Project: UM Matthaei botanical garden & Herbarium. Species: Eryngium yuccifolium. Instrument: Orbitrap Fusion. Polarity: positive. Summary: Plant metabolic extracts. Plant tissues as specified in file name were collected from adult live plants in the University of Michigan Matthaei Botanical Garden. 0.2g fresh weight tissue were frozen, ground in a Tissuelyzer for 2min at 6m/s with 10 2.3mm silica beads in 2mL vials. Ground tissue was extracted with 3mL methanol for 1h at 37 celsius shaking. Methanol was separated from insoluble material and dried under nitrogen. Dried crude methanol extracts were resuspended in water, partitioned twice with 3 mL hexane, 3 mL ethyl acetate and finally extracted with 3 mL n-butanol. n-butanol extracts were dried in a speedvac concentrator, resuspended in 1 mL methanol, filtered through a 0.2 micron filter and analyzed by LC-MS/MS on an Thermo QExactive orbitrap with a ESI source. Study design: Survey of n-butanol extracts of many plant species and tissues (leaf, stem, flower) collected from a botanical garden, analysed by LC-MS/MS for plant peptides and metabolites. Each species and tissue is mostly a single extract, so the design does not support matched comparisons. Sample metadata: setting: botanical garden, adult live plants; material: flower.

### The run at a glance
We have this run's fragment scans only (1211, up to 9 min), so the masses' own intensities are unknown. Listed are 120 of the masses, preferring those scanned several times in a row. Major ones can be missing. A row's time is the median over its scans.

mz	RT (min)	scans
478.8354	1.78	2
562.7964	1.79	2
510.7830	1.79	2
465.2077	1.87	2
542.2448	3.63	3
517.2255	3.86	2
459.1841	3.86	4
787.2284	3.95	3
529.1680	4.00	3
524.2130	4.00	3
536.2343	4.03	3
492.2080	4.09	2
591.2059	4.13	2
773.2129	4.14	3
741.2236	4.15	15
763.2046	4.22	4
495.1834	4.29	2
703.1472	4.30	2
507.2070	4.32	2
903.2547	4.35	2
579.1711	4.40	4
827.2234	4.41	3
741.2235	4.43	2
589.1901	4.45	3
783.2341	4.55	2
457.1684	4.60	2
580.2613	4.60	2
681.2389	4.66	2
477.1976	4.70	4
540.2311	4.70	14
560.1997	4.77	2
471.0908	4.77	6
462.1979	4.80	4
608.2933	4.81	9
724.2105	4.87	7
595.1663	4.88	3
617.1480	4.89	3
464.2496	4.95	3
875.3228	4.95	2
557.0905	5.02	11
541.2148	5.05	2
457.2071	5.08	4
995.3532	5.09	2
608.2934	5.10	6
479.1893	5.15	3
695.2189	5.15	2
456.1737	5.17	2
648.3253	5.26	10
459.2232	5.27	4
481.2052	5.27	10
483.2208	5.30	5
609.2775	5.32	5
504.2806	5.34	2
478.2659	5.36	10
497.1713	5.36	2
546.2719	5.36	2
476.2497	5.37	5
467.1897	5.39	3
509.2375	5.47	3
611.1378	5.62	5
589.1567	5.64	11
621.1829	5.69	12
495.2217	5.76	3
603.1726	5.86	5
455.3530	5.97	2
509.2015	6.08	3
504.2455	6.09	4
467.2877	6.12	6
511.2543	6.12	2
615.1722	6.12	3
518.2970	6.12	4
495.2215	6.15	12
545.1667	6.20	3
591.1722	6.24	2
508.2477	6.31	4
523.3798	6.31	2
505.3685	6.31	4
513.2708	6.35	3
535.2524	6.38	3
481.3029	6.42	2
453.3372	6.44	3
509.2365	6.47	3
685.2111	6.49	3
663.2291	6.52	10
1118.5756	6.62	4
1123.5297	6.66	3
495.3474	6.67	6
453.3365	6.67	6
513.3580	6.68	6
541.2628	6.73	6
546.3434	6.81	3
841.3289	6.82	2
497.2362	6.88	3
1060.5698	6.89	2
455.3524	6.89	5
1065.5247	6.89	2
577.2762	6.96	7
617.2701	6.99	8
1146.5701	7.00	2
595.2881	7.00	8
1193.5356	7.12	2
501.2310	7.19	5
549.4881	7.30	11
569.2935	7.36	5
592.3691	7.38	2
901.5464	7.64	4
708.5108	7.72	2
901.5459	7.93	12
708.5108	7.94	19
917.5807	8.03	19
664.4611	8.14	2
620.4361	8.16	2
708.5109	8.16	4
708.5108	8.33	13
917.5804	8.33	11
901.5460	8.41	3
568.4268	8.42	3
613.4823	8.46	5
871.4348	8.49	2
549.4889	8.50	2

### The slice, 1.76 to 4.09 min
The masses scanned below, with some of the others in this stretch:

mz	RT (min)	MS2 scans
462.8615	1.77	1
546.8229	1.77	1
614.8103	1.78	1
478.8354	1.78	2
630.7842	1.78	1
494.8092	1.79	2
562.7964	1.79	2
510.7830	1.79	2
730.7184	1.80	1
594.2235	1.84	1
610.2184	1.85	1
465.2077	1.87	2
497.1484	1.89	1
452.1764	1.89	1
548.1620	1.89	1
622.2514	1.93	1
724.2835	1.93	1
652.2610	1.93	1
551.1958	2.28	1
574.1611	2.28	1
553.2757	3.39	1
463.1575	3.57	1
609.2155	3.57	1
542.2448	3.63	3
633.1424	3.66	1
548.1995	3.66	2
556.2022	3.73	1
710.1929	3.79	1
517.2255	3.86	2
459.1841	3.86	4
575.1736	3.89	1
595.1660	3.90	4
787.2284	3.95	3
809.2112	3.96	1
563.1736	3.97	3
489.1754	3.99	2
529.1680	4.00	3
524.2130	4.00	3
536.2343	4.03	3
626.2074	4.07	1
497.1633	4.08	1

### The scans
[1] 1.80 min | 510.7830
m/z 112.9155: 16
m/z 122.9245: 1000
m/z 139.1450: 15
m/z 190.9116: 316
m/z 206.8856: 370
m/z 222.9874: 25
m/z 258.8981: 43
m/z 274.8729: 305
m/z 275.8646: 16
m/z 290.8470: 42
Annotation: Likely inorganic or metal-containing ion.

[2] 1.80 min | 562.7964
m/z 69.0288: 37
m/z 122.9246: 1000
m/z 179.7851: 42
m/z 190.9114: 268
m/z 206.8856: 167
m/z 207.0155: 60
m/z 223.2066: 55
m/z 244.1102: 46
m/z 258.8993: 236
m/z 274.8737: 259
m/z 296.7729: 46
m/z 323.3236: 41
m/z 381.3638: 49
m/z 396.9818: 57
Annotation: Likely inorganic or metal-containing ion.

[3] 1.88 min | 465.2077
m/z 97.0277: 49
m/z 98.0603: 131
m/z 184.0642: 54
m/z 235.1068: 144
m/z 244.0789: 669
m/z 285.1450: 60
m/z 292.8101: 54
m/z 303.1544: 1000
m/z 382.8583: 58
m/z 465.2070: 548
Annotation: [M+H]+ of C19H32N2O11; a weak lead is COC1=C(NC(CCC(N)=O)COC2OC(CO)C(O)C(O)C2O)CC(O)(CO)CC1=O or something close to it.
Ranked candidates for C19H32N2O11 [M+H]+: COC1=C(NC(CCC(N)=O)COC2OC(CO)C(O)C(O)C2O)CC(O)(CO)CC1=O, p=37%; COC1=C(NC(CCC(N)=O)COC2C(CO)OC(O)C(O)C2O)CC(O)(CO)CC1=O, p=4%; none of these, p=59%
Peaks: 97.0277: C5H5O2+; 98.0603: C5H8NO+; 235.1068: C12H15N2O3+; 285.1450: C13H21N2O5+; 303.1544: C13H23N2O6+; 465.2070: precursor

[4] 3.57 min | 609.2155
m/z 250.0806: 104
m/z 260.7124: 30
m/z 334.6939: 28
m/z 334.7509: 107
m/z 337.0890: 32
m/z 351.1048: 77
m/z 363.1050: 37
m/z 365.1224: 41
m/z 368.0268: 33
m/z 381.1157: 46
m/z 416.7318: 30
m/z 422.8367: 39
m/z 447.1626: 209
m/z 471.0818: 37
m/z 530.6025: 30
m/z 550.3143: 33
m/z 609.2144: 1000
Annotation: The ion is C27H38NaO14+.
Peaks: 250.0806: C11H15NaO5+•; 337.0890: C14H18NaO8+; 351.1048: C15H20NaO8+; 363.1050: C16H20NaO8+; 381.1157: C16H22NaO9+; 447.1626: C21H28NaO9+; 609.2144: precursor

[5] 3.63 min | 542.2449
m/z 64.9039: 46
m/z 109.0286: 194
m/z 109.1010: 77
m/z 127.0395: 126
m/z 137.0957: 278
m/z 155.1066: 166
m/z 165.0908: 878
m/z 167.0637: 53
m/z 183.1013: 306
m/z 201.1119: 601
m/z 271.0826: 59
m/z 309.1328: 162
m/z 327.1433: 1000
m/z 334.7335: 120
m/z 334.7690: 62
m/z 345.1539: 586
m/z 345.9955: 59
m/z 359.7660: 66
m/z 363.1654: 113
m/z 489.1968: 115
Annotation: C22H40NO14+; most likely C22H36O14 as [M+NH4]+. No structure assigned.
Peaks: 109.0286: C6H5O2+; 109.1010: C8H13+; 127.0395: C6H7O3+; 137.0957: C9H13O+; 155.1066: C9H15O2+; 165.0908: C10H13O2+; 183.1013: C10H15O3+; 201.1119: C10H17O4+; 271.0826: C12H15O7+; 345.1539: C16H25O8+; 363.1654: C16H27O9+; 489.1968: C22H33O12+

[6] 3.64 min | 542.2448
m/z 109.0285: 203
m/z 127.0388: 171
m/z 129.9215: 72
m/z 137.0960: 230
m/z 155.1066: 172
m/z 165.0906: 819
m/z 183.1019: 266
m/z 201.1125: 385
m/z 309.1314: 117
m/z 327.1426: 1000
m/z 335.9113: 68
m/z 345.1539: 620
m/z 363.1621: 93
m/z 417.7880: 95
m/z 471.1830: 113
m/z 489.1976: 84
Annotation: C22H40NO14+; most likely C22H36O14 as [M+NH4]+. No structure assigned.
Peaks: 109.0285: C6H5O2+; 127.0388: C6H7O3+; 137.0960: C9H13O+; 155.1066: C9H15O2+; 165.0906: C10H13O2+; 183.1019: C10H15O3+; 201.1125: C10H17O4+; 345.1539: C16H25O8+; 489.1976: C22H33O12+

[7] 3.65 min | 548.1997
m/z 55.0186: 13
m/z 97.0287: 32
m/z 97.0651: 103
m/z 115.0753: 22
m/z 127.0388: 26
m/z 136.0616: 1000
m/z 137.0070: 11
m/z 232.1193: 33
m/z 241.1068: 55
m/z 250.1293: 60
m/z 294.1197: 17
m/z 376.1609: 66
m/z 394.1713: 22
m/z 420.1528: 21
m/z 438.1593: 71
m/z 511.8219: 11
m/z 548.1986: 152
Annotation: Low-mass fragments fit 97.0651 C6H9O+. Formula: undetermined. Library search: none.

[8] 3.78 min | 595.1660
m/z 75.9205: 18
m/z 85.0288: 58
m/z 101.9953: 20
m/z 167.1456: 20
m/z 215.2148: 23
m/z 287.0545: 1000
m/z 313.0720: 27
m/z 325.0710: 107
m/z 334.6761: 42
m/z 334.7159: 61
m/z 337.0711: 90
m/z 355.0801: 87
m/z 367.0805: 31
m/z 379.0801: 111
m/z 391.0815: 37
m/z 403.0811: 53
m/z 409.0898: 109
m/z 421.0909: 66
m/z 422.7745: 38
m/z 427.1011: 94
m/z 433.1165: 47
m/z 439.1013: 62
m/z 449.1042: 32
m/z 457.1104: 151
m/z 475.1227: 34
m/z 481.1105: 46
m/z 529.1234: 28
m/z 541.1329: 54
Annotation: The ion is C27H31O15+.
Peaks: 85.0288: C4H5O2+; 287.0545: C15H11O6+; 325.0710: C18H13O6+; 337.0711: C19H13O6+; 355.0801: C19H15O7+; 427.1011: C22H19O9+; 541.1329: C27H25O12+

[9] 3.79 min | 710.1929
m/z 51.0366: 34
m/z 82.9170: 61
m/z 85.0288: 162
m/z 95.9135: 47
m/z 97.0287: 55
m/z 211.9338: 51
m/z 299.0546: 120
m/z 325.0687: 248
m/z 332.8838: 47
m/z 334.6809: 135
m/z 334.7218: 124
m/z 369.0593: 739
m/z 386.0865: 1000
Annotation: Ion formula probably C31H36NO18+.
Peaks: 85.0288: C4H5O2+; 97.0287: C5H5O2+; 299.0546: C16H11O6+; 369.0593: C19H13O8+; 386.0865: C19H16NO8+

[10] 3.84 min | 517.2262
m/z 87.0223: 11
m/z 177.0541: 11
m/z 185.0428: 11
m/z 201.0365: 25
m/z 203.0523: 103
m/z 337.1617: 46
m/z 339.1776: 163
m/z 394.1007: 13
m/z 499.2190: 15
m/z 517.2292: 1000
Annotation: C22H38NaO12+; most likely C22H38O12 as [M+Na]+. No structure assigned.
Ranked candidates for C22H38O12 [M+Na]+: C=CC(C)(CCC=C(C)COC1OC(CO)C(O)C(O)C1O)OC1OC(CO)C(O)C(O)C1O (in silico), p=15%; CC(=CCOC1OC(CO)C(O)C(O)C1O)CCC=C(C)COC1OC(CO)C(O)C(O)C1O, p=13%; none of these, p=72%
Peaks: 177.0541: C10H9O3+; 185.0428: C6H10NaO5+; 201.0365: C6H10NaO6+; 203.0523: C6H12NaO6+; 337.1617: C16H26NaO6+; 339.1776: C16H28NaO6+; 517.2292: precursor

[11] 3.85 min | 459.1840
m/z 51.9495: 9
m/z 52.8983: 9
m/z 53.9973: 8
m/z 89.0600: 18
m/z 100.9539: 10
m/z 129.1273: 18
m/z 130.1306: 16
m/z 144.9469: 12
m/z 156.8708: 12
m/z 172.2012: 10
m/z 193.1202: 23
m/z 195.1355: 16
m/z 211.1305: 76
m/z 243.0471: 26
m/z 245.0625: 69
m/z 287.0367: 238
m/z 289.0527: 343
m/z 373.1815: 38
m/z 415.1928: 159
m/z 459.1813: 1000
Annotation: C19H32NaO11+; most likely C19H32O11 as [M+Na]+. No structure assigned.
Peaks: 89.0600: C4H9O2+; 129.1273: C8H17O+; 193.1202: C10H18NaO2+; 195.1355: C10H20NaO2+; 211.1305: C10H20NaO3+; 243.0471: C8H12NaO7+; 245.0625: C8H14NaO7+; 287.0367: C9H12NaO9+; 289.0527: C9H14NaO9+; 415.1928: C18H32NaO9+; 459.1813: precursor

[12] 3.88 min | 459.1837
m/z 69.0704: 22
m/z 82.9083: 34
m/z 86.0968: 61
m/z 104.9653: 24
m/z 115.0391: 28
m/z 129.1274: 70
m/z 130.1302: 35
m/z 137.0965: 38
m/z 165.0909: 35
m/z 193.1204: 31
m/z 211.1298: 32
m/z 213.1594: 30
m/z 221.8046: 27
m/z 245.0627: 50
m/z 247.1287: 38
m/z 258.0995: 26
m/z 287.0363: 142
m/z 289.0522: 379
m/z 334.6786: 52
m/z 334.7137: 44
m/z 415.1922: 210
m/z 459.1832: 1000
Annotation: Low-mass fragments fit 137.0965 C9H13O+, 115.0391 C5H7O3+, 86.0968 C5H12N+, 69.0704 C5H9+. Formula: undetermined. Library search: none.

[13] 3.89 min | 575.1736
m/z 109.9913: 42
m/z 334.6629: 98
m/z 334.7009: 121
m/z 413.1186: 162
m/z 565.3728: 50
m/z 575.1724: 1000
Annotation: Ion formula probably C26H32NaO13+. A better scan would help confirm this.

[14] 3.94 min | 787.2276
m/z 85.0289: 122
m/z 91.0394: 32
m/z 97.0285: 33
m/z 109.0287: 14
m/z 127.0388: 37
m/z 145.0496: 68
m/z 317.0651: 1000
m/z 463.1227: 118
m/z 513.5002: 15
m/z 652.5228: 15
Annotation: C34H43O21+; most likely C34H42O21 as [M+H]+. No structure assigned. Likely class: Flavonoids.
Ranked candidates for C34H42O21 [M+H]+: COc1cc(-c2oc3cc(OC4OC(C)C(O)C(O)C4O)cc(O)c3c(=O)c2OC2OC(CO)C(O)C(O)C2OC2OC(CO)C(O)C(O)C2O)ccc1O, p=13%; none of these, p=87%
Peaks: 85.0289: C4H5O2+; 145.0496: C6H9O4+; 317.0651: C16H13O7+; 463.1227: C22H23O11+

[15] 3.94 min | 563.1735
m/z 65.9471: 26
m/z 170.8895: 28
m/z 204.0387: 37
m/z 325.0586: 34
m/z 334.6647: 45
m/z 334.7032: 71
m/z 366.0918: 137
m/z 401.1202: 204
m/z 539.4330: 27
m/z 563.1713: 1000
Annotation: Ion formula probably C25H32NaO13+.
Peaks: 204.0387: C9H9NaO4+•; 366.0918: C15H19NaO9+•; 401.1202: C19H22NaO8+; 563.1713: precursor

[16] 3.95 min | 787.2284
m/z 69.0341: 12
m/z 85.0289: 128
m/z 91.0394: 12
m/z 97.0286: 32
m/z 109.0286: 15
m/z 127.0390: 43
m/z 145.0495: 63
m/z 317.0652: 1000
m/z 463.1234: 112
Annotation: C34H43O21+; most likely C34H42O21 as [M+H]+. No structure assigned.
Ranked candidates for C34H42O21 [M+H]+: COc1cc(-c2oc3cc(OC4OC(C)C(O)C(O)C4O)cc(O)c3c(=O)c2OC2OC(CO)C(O)C(O)C2OC2OC(CO)C(O)C(O)C2O)ccc1O, p=13%; none of these, p=87%
Peaks: 85.0289: C4H5O2+; 127.0390: C6H7O3+; 145.0495: C6H9O4+; 317.0652: C16H13O7+; 463.1234: C22H23O11+

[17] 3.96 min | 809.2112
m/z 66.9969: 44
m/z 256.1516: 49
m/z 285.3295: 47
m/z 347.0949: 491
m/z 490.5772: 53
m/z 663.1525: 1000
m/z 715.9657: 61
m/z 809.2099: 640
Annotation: Elutes with scan 14, and the two masses fit one molecule, C34H42O21, as [M+H]+ there and [M+Na]+ here. So this ion is probably C34H42NaO21+.
Peaks: 347.0949: C12H20NaO10+; 663.1525: C28H32NaO17+; 809.2099: precursor

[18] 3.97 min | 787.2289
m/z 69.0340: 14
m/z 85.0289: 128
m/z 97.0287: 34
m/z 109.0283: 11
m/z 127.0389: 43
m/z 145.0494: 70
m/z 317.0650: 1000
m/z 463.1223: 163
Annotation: C34H43O21+; most likely C34H42O21 as [M+H]+. No structure assigned.
Ranked candidates for C34H42O21 [M+H]+: COc1cc(-c2oc3cc(OC4OC(C)C(O)C(O)C4O)cc(O)c3c(=O)c2OC2OC(CO)C(O)C(O)C2OC2OC(CO)C(O)C(O)C2O)ccc1O, p=13%; none of these, p=87%
Peaks: 85.0289: C4H5O2+; 127.0389: C6H7O3+; 145.0494: C6H9O4+; 317.0650: C16H13O7+; 463.1223: C22H23O11+

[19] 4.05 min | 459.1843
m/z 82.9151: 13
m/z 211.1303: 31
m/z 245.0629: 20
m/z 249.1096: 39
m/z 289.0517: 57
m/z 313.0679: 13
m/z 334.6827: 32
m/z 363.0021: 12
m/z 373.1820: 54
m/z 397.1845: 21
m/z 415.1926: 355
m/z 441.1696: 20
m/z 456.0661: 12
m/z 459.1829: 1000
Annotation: C19H32NaO11+; most likely C19H32O11 as [M+Na]+. No structure assigned.
Peaks: 211.1303: C10H20NaO3+; 245.0629: C8H14NaO7+; 249.1096: C12H18NaO4+; 373.1820: C16H30NaO8+; 397.1845: C18H30NaO8+; 415.1926: C18H32NaO9+; 459.1829: precursor

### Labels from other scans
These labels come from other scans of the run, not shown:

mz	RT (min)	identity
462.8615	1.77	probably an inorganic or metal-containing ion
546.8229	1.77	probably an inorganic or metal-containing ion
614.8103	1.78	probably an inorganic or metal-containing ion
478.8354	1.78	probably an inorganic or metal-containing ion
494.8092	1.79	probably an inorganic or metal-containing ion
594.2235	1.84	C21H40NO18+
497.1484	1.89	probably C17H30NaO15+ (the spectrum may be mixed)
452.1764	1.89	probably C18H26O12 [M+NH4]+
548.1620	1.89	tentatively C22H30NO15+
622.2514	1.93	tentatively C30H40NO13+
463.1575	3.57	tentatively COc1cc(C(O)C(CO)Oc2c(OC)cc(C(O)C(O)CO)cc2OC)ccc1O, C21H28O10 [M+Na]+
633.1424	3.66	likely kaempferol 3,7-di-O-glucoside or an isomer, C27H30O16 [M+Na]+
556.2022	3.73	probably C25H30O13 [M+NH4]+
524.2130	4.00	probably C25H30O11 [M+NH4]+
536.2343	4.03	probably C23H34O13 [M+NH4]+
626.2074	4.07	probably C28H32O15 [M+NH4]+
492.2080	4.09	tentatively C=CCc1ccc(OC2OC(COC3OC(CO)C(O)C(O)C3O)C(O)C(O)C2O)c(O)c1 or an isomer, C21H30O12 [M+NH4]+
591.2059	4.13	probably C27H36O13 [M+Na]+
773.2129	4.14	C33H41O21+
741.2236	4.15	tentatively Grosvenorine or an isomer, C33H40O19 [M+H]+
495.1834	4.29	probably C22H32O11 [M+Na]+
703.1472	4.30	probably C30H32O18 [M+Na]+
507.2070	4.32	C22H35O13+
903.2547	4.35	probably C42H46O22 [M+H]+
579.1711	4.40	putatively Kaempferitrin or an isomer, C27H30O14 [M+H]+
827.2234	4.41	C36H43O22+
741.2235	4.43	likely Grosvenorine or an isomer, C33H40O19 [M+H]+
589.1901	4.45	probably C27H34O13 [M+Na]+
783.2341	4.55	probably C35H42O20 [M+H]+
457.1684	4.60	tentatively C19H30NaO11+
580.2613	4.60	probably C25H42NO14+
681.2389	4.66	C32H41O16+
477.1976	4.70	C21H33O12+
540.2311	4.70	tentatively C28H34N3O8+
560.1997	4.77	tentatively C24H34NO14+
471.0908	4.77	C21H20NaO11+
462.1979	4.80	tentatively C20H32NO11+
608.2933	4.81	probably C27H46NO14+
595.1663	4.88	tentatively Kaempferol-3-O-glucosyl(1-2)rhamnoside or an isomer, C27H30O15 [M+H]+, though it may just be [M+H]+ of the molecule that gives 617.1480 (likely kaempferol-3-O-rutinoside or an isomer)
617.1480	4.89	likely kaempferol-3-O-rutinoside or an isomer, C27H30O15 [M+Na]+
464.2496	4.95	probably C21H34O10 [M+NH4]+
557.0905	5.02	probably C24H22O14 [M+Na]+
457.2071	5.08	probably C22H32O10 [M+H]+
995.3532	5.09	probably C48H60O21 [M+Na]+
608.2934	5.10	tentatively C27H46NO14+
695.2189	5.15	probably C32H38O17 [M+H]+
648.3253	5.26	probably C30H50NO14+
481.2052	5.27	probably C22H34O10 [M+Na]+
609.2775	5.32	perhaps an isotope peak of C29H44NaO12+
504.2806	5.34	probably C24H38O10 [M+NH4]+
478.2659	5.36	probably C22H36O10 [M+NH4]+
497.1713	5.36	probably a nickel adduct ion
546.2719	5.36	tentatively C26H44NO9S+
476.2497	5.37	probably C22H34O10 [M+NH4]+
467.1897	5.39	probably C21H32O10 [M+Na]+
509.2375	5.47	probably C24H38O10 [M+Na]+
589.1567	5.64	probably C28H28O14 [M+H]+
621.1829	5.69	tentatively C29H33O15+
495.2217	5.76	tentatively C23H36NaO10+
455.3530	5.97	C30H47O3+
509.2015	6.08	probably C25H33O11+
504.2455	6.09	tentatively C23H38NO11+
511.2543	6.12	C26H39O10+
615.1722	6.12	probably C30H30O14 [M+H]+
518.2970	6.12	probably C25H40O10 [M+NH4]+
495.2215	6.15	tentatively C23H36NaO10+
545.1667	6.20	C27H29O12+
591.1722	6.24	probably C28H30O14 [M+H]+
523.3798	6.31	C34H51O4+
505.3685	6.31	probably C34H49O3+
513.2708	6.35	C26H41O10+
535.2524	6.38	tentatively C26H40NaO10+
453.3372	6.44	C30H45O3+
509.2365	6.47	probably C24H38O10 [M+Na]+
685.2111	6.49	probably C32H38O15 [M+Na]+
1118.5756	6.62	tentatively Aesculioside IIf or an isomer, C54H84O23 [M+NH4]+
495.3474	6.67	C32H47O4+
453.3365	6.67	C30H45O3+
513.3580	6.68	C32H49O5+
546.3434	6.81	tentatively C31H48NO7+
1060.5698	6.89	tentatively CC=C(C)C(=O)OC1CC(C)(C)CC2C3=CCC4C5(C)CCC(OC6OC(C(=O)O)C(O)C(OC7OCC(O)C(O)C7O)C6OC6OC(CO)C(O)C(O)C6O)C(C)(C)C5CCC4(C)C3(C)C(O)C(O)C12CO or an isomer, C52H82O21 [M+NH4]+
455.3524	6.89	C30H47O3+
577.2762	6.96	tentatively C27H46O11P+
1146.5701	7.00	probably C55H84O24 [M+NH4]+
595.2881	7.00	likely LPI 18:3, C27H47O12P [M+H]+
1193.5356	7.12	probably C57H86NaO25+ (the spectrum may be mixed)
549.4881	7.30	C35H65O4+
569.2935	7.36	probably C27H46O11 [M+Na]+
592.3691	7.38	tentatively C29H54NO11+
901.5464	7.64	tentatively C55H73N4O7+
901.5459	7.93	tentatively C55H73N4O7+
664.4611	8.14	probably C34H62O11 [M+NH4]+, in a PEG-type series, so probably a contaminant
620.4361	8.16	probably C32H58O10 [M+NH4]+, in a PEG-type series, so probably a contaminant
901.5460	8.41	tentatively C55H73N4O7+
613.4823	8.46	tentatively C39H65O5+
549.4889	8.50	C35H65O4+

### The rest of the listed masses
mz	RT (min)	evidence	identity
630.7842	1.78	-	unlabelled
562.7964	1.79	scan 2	probably an inorganic or metal-containing ion
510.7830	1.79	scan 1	probably an inorganic or metal-containing ion
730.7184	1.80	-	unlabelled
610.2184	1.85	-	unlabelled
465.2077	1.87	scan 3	tentatively COC1=C(NC(CCC(N)=O)COC2OC(CO)C(O)C(O)C2O)CC(O)(CO)CC1=O or an isomer, C19H32N2O11 [M+H]+
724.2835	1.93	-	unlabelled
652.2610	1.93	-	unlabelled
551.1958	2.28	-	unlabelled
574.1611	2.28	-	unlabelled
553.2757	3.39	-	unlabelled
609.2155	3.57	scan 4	C27H38NaO14+
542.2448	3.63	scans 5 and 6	probably C22H36O14 [M+NH4]+
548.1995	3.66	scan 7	unlabelled
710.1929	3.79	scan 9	tentatively C31H36NO18+
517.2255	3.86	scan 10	probably C22H38O12 [M+Na]+
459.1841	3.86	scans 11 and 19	probably C19H32O11 [M+Na]+
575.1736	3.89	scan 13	tentatively C26H32NaO13+
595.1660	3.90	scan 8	C27H31O15+
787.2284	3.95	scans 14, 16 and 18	probably C34H42O21 [M+H]+
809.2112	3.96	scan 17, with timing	probably [M+Na]+ of the molecule that gives 787.2284 (C34H42O21)
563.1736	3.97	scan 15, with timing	tentatively C25H32NaO13+, though it may just be [M+2Na-H]+ of the molecule that gives 536.2343 (C23H34O13)
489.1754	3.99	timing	probably [M+H-H2O]+ of the molecule that gives 524.2130 (C25H30O11)
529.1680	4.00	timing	probably [M+Na]+ of the molecule that gives 524.2130 (C25H30O11)
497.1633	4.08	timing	probably [M+Na]+ of the molecule that gives 492.2080 (C21H30O12)
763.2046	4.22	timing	probably [M+Na]+ of the molecule that gives 741.2236 (tentatively Grosvenorine or an isomer)
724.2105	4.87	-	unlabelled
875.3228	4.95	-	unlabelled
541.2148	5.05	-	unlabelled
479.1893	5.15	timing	probably [M+Na]+ of the molecule that gives 457.2071 (C22H32O10)
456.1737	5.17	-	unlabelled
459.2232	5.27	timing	probably [M+H]+ of the molecule that gives 481.2052 (C22H34O10)
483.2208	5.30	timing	probably [M+Na]+ of the molecule that gives 478.2659 (C22H36O10)
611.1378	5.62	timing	probably [M+Na]+ of the molecule that gives 589.1567 (C28H28O14)
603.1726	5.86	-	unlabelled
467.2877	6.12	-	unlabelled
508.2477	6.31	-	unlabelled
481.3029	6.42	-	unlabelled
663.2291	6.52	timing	probably [M+H]+ of the molecule that gives 685.2111 (C32H38O15)
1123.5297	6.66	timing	probably [M+Na]+ of the molecule that gives 1118.5756 (tentatively Aesculioside IIf or an isomer)
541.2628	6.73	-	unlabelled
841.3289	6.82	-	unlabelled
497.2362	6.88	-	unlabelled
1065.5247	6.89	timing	probably [M+Na]+ of the molecule that gives 1060.5698 (C52H82O21)
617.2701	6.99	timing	probably [M+Na]+ of the molecule that gives 595.2881 (likely LPI 18:3)
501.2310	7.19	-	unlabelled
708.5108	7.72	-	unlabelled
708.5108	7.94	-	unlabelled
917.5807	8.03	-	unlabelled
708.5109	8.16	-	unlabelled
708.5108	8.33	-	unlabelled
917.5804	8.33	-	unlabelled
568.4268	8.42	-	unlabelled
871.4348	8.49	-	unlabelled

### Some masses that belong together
- At 3.95 min, 2 masses probably come from one molecule, C34H42O21: 787.2284 [M+H]+ and 809.2112 [M+Na]+.
- At 4.00 min, 3 masses probably come from one molecule, C25H30O11: 524.2130 [M+NH4]+, 529.1680 [M+Na]+ and 489.1754 [M+H-H2O]+.
- At 4.09 min, 2 masses probably come from one molecule, tentatively C=CCc1ccc(OC2OC(COC3OC(CO)C(O)C(O)C3O)C(O)C(O)C2O)c(O)c1 or an isomer (C21H30O12): 492.2080 [M+NH4]+ and 497.1633 [M+Na]+.
- At 4.15 min, 2 masses probably come from one molecule, tentatively Grosvenorine or an isomer (C33H40O19): 741.2236 [M+H]+ and 763.2046 [M+Na]+.
- At 5.08 min, 2 masses probably come from one molecule, C22H32O10: 457.2071 [M+H]+ and 479.1893 [M+Na]+.
- At 5.27 min, 2 masses probably come from one molecule, C22H34O10: 481.2052 [M+Na]+ and 459.2232 [M+H]+.
- At 5.36 min, 2 masses probably come from one molecule, C22H36O10: 478.2659 [M+NH4]+ and 483.2208 [M+Na]+.
- At 5.64 min, 2 masses probably come from one molecule, C28H28O14: 589.1567 [M+H]+ and 611.1378 [M+Na]+.
- At 6.49 min, 2 masses probably come from one molecule, C32H38O15: 685.2111 [M+Na]+ and 663.2291 [M+H]+.
- At 6.62 min, 2 masses probably come from one molecule, tentatively Aesculioside IIf or an isomer (C54H84O23): 1118.5756 [M+NH4]+ and 1123.5297 [M+Na]+.
- At 6.89 min, 2 masses probably come from one molecule, tentatively CC=C(C)C(=O)OC1CC(C)(C)CC2C3=CCC4C5(C)CCC(OC6OC(C(=O)O)C(O)C(OC7OCC(O)C(O)C7O)C6OC6OC(CO)C(O)C(O)C6O)C(C)(C)C5CCC4(C)C3(C)C(O)C(O)C12CO or an isomer (C52H82O21): 1060.5698 [M+NH4]+ and 1065.5247 [M+Na]+.
- At 7.00 min, 2 masses probably come from one molecule, likely LPI 18:3 (C27H47O12P): 595.2881 [M+H]+ and 617.2701 [M+Na]+.